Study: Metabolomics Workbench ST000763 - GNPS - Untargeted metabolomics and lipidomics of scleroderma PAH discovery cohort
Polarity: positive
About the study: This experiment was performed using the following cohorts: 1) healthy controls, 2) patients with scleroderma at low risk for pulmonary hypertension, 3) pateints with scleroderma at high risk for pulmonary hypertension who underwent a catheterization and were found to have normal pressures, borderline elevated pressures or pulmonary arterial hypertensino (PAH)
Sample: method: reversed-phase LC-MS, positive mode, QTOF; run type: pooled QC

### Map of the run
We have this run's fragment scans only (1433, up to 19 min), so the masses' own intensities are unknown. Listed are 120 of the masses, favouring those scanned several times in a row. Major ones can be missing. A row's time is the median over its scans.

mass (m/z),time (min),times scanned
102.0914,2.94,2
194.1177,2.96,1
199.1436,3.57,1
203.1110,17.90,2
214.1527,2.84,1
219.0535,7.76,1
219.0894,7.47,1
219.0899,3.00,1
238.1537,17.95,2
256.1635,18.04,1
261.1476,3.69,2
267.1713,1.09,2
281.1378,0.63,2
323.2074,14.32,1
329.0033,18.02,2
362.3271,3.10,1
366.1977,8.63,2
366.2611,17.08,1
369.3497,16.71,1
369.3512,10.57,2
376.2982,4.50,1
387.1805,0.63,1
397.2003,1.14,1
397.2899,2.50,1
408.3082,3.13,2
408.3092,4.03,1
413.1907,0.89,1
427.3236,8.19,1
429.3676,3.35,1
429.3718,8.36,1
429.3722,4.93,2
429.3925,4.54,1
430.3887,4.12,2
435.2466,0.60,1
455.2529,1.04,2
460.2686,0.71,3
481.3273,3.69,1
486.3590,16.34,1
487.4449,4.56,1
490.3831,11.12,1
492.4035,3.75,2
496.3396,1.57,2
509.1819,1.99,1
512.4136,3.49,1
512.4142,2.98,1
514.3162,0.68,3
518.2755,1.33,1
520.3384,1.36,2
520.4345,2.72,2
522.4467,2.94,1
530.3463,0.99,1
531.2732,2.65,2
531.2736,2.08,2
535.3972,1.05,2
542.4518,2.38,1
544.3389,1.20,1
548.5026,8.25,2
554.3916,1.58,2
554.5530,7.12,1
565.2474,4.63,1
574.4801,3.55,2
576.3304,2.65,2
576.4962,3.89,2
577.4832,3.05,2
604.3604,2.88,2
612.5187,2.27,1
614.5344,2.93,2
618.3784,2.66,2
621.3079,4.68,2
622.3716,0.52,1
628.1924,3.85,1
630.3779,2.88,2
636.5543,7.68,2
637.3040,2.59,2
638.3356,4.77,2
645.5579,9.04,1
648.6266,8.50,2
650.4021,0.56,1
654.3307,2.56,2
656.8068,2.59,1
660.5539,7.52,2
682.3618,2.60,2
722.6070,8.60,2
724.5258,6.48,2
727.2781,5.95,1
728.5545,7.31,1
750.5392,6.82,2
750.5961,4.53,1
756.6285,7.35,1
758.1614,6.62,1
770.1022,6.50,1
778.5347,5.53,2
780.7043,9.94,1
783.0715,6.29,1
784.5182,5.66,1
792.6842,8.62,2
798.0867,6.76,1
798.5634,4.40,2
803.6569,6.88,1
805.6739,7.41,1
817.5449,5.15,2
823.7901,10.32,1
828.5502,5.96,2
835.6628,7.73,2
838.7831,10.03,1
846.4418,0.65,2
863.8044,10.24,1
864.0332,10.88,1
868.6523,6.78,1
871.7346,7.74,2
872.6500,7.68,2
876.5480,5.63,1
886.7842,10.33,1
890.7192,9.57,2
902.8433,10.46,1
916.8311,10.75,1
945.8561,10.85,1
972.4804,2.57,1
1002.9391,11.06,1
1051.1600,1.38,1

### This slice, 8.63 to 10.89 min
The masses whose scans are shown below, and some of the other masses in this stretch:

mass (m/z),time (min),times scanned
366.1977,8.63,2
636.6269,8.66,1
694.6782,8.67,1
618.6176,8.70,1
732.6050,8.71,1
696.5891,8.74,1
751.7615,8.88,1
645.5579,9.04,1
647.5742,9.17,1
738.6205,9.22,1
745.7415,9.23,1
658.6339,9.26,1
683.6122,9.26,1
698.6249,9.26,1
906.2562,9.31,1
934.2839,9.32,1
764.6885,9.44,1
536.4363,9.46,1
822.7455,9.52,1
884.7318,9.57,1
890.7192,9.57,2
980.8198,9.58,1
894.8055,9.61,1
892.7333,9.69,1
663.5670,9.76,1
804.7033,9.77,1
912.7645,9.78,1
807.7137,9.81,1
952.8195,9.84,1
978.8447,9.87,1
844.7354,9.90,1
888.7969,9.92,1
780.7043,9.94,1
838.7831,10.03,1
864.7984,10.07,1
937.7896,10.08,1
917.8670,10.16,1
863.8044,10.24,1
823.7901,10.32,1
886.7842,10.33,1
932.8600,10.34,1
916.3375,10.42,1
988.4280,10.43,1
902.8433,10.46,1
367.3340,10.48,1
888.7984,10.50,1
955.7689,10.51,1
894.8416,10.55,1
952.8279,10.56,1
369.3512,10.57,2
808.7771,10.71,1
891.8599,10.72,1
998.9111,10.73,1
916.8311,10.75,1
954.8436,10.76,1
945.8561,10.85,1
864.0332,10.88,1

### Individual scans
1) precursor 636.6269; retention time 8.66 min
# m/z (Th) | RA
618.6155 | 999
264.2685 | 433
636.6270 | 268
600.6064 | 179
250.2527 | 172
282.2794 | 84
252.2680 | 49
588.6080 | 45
Lipid: Cer 41:1;O2 (C41H81NO3, [M+H]+). Sum composition; the individual chains are not resolved.
Annotated peaks: 250.2527 C17H32N+ | 252.2680 C17H34N+ | 264.2685 C18H34N+ | 282.2794 C18H36NO+ | 588.6080 C40H78NO+ (loss of CH4O2) | 600.6064 C41H78NO+ (loss of 2 H2O) | 636.6270 precursor

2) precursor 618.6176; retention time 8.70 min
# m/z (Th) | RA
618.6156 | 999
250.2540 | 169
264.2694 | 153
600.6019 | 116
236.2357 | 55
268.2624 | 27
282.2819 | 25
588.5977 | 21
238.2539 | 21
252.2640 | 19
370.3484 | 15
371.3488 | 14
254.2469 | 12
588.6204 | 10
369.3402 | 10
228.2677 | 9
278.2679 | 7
Comes out with scan 1, and together they fit one molecule, C41H81NO3, as [M+H]+ there and [M+H-H2O]+ here. That would make the ion C41H80NO2+.
Annotated peaks: 238.2539 C16H32N+ | 250.2540 C17H32N+ | 264.2694 C18H34N+ | 618.6156 precursor

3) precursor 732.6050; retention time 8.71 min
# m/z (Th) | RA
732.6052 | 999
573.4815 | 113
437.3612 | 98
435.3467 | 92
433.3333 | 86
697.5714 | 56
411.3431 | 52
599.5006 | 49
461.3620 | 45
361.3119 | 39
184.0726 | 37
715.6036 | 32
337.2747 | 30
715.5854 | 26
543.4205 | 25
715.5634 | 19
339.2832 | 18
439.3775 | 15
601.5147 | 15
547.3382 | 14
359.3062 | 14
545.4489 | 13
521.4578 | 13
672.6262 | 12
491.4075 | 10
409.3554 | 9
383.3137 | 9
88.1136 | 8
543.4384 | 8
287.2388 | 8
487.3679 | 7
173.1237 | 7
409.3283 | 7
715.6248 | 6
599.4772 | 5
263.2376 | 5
Mass differences fit NH3 to 715.5854, H2O + NH3 to 697.5714.

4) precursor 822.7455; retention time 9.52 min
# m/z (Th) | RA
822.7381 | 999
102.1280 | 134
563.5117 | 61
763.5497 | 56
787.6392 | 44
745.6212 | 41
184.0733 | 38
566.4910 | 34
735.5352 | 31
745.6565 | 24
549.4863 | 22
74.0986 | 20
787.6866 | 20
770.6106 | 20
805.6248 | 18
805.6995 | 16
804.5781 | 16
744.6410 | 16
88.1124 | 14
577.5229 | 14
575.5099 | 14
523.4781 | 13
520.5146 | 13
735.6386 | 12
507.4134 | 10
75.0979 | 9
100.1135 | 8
By mass alone: 102.1280 C6H16N+, 88.1124 C5H14N+.

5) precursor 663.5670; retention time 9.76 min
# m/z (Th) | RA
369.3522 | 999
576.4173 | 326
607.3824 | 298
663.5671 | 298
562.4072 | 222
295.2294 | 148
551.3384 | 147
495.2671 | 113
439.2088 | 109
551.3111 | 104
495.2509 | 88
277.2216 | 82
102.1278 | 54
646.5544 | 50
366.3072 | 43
Best ion formula, uncertain: C45H75O3+.

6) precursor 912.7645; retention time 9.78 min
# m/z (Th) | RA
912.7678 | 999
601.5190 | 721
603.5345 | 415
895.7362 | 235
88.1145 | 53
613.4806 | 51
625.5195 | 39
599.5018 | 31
Best ion formula, uncertain: C57H102NO7+.
Annotated peaks: 599.5018 C39H67O4+ | 601.5190 C39H69O4+ | 603.5345 C39H71O4+ | 613.4806 C39H65O5+ | 625.5195 C41H69O4+ | 895.7362 C57H99O7+ (loss of NH3) | 912.7678 precursor

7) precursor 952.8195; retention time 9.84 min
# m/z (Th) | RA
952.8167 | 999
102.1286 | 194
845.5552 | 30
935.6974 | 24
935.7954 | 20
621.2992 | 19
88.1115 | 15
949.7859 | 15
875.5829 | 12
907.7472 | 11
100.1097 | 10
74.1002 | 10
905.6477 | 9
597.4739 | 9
Mass differences fit NH3 to 935.7954. By mass alone: 102.1286 C6H16N+, 88.1115 C5H14N+.

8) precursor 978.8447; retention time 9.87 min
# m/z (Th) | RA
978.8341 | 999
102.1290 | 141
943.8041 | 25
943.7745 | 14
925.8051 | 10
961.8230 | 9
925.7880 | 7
Ion formula C63H112NO6+; adduct and structure open. A better scan would help confirm this.

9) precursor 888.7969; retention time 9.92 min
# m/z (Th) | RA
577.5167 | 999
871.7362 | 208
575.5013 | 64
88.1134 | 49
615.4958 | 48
Ion formula C56H106NO6+; adduct and structure open. A better scan would help confirm this.

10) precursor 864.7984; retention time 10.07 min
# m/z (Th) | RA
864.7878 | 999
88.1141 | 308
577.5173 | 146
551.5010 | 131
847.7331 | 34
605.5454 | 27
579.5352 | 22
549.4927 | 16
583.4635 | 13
Ion formula C54H106NO6+; adduct and structure open. A better scan would help confirm this.

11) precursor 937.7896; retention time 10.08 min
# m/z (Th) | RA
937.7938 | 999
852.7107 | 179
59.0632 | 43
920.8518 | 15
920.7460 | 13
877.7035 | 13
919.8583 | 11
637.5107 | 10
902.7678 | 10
Best ion formula, uncertain: C59H105N2O6+. This ion alone may not settle the call. (p = 0.51).
Annotated peaks: 852.7107 C54H94NO6+ (loss of C5H11N) | 937.7938 precursor

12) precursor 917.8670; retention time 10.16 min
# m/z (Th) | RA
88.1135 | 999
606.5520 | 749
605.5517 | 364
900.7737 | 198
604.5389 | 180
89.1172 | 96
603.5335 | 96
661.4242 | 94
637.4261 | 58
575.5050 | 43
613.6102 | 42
Best ion formula, uncertain: C59H114NO5+. The selected precursor is its M+1 isotope peak.

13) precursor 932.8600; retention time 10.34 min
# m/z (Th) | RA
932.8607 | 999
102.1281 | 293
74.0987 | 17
Best ion formula, uncertain: C59H114NO6+. A better scan would help confirm this. (p = 0.78)

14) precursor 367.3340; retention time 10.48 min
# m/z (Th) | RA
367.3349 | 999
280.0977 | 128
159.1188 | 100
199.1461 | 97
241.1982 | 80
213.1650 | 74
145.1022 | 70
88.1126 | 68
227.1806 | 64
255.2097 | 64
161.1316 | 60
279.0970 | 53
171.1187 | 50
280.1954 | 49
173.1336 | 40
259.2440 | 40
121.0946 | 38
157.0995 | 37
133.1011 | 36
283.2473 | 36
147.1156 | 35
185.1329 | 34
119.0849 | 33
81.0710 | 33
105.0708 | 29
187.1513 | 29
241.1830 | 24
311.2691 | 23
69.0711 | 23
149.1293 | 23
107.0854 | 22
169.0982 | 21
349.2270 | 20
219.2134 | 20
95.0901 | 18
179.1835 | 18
Best ion formula, uncertain: C27H43+.

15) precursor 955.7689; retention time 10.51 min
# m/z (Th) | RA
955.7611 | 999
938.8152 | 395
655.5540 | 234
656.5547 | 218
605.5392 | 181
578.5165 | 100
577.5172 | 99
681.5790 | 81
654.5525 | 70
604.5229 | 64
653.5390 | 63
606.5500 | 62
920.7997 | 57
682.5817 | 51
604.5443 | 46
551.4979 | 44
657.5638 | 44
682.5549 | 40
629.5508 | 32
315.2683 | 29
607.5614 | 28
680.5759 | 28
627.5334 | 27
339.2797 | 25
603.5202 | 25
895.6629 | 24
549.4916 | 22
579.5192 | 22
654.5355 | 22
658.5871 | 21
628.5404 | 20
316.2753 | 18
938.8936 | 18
Ion formula C61H104NaO6+; adduct and structure open. This ion alone may not settle the call.

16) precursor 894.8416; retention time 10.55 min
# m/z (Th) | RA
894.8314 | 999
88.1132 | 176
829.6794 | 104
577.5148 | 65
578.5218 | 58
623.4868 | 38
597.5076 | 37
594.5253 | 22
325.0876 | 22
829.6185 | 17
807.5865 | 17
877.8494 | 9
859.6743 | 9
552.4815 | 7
Best ion formula, uncertain: C56H112NO6+. A better scan would help confirm this.

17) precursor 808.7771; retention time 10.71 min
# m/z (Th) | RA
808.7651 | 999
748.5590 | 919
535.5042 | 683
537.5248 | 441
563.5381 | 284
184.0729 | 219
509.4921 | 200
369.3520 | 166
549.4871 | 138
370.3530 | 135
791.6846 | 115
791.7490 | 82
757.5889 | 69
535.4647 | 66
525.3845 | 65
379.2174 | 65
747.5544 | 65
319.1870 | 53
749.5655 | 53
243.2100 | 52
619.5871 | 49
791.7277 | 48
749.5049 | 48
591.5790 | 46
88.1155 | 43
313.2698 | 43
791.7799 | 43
Ion formula C51H102NO5+; adduct and structure open.

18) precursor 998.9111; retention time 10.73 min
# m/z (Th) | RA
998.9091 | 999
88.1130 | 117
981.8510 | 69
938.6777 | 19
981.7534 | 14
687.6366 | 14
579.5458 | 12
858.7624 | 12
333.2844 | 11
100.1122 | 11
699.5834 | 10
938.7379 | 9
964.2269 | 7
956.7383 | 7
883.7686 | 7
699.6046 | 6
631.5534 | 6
By mass alone: 100.1122 C6H14N+, 88.1130 C5H14N+.

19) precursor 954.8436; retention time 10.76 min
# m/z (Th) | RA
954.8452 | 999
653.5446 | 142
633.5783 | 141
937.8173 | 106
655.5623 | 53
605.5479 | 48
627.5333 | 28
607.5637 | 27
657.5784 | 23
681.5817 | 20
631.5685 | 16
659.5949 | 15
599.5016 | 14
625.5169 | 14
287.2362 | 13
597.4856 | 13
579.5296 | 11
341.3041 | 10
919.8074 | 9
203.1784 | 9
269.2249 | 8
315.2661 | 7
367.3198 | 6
Ion formula C61H112NO6+; adduct and structure open. A better scan would help confirm this.

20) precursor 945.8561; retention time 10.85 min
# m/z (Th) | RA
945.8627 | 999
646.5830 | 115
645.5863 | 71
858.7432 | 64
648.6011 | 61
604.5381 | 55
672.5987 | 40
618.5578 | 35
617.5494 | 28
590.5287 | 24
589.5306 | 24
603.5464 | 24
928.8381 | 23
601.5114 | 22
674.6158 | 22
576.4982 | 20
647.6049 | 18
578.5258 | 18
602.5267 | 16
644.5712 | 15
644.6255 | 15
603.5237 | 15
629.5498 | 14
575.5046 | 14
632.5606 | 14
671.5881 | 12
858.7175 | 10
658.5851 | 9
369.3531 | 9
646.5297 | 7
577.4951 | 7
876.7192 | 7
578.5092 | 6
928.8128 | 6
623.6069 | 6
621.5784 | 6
Ion formula C59H113N2O6+; adduct and structure open. This ion alone may not settle the call. (p = 0.95).
Annotated peaks: 369.3531 C27H45+ | 575.5046 C37H67O4+ | 576.4982 C36H66NO4+ | 577.4951 C35H65N2O4+ | 589.5306 C37H69N2O3+ | 590.5287 C38H70O4+• | 601.5114 C38H67NO4+• | 603.5237 C38H69NO4+• | 603.5464 C38H71N2O3+ | 623.6069 C39H79N2O3+ | 632.5606 C40H74NO4+ | 644.6255 C42H80N2O2+• | 645.5863 C42H77O4+ | 671.5881 C43H77NO4+• | 928.8381 C59H110NO6+ (loss of NH3) | 945.8627 precursor

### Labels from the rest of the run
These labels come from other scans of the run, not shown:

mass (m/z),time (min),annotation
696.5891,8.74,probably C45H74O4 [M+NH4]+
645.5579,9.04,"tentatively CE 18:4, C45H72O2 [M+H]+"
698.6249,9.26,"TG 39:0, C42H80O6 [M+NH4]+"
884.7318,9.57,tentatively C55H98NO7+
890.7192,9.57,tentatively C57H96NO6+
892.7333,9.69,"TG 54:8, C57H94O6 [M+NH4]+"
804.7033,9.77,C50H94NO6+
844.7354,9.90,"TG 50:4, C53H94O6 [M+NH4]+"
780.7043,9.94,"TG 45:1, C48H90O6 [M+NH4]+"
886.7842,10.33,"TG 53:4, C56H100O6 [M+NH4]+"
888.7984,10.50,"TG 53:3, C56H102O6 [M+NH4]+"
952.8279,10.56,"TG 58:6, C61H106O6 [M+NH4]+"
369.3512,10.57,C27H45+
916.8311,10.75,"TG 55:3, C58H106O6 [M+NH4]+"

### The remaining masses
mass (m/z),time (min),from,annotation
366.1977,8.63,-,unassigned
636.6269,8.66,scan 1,"Cer 41:1;O2, C41H81NO3 [M+H]+"
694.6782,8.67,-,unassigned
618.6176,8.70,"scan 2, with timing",probably [M+H-H2O]+ of the molecule that gives 636.6269 (Cer 41:1;O2)
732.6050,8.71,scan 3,unassigned
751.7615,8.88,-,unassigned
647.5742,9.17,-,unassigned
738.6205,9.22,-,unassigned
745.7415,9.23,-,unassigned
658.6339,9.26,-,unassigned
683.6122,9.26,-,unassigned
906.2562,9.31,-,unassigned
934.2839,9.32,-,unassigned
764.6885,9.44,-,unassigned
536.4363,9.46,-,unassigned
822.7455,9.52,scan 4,unassigned
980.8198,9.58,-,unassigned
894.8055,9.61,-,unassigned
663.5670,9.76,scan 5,tentatively C45H75O3+
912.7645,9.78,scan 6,tentatively C57H102NO7+
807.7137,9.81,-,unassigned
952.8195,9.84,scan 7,unassigned
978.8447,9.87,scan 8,probably C63H112NO6+
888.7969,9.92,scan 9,probably C56H106NO6+
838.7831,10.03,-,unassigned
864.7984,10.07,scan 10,probably C54H106NO6+
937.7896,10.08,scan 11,tentatively C59H105N2O6+
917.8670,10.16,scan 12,perhaps an isotope peak of C59H114NO5+
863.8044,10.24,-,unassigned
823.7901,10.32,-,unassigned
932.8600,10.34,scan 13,tentatively C59H114NO6+
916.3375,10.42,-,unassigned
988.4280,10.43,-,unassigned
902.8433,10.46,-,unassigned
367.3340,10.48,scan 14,tentatively C27H43+
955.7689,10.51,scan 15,probably C61H104NaO6+
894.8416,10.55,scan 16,tentatively C56H112NO6+
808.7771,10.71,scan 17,probably C51H102NO5+
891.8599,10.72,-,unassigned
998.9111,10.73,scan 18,unassigned
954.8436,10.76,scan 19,probably C61H112NO6+
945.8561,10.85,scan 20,probably C59H113N2O6+
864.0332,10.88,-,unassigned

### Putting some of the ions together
- At 8.66 min, 2 masses probably come from one molecule, Cer 41:1;O2 (C41H81NO3): 636.6269 [M+H]+ and 618.6176 [M+H-H2O]+.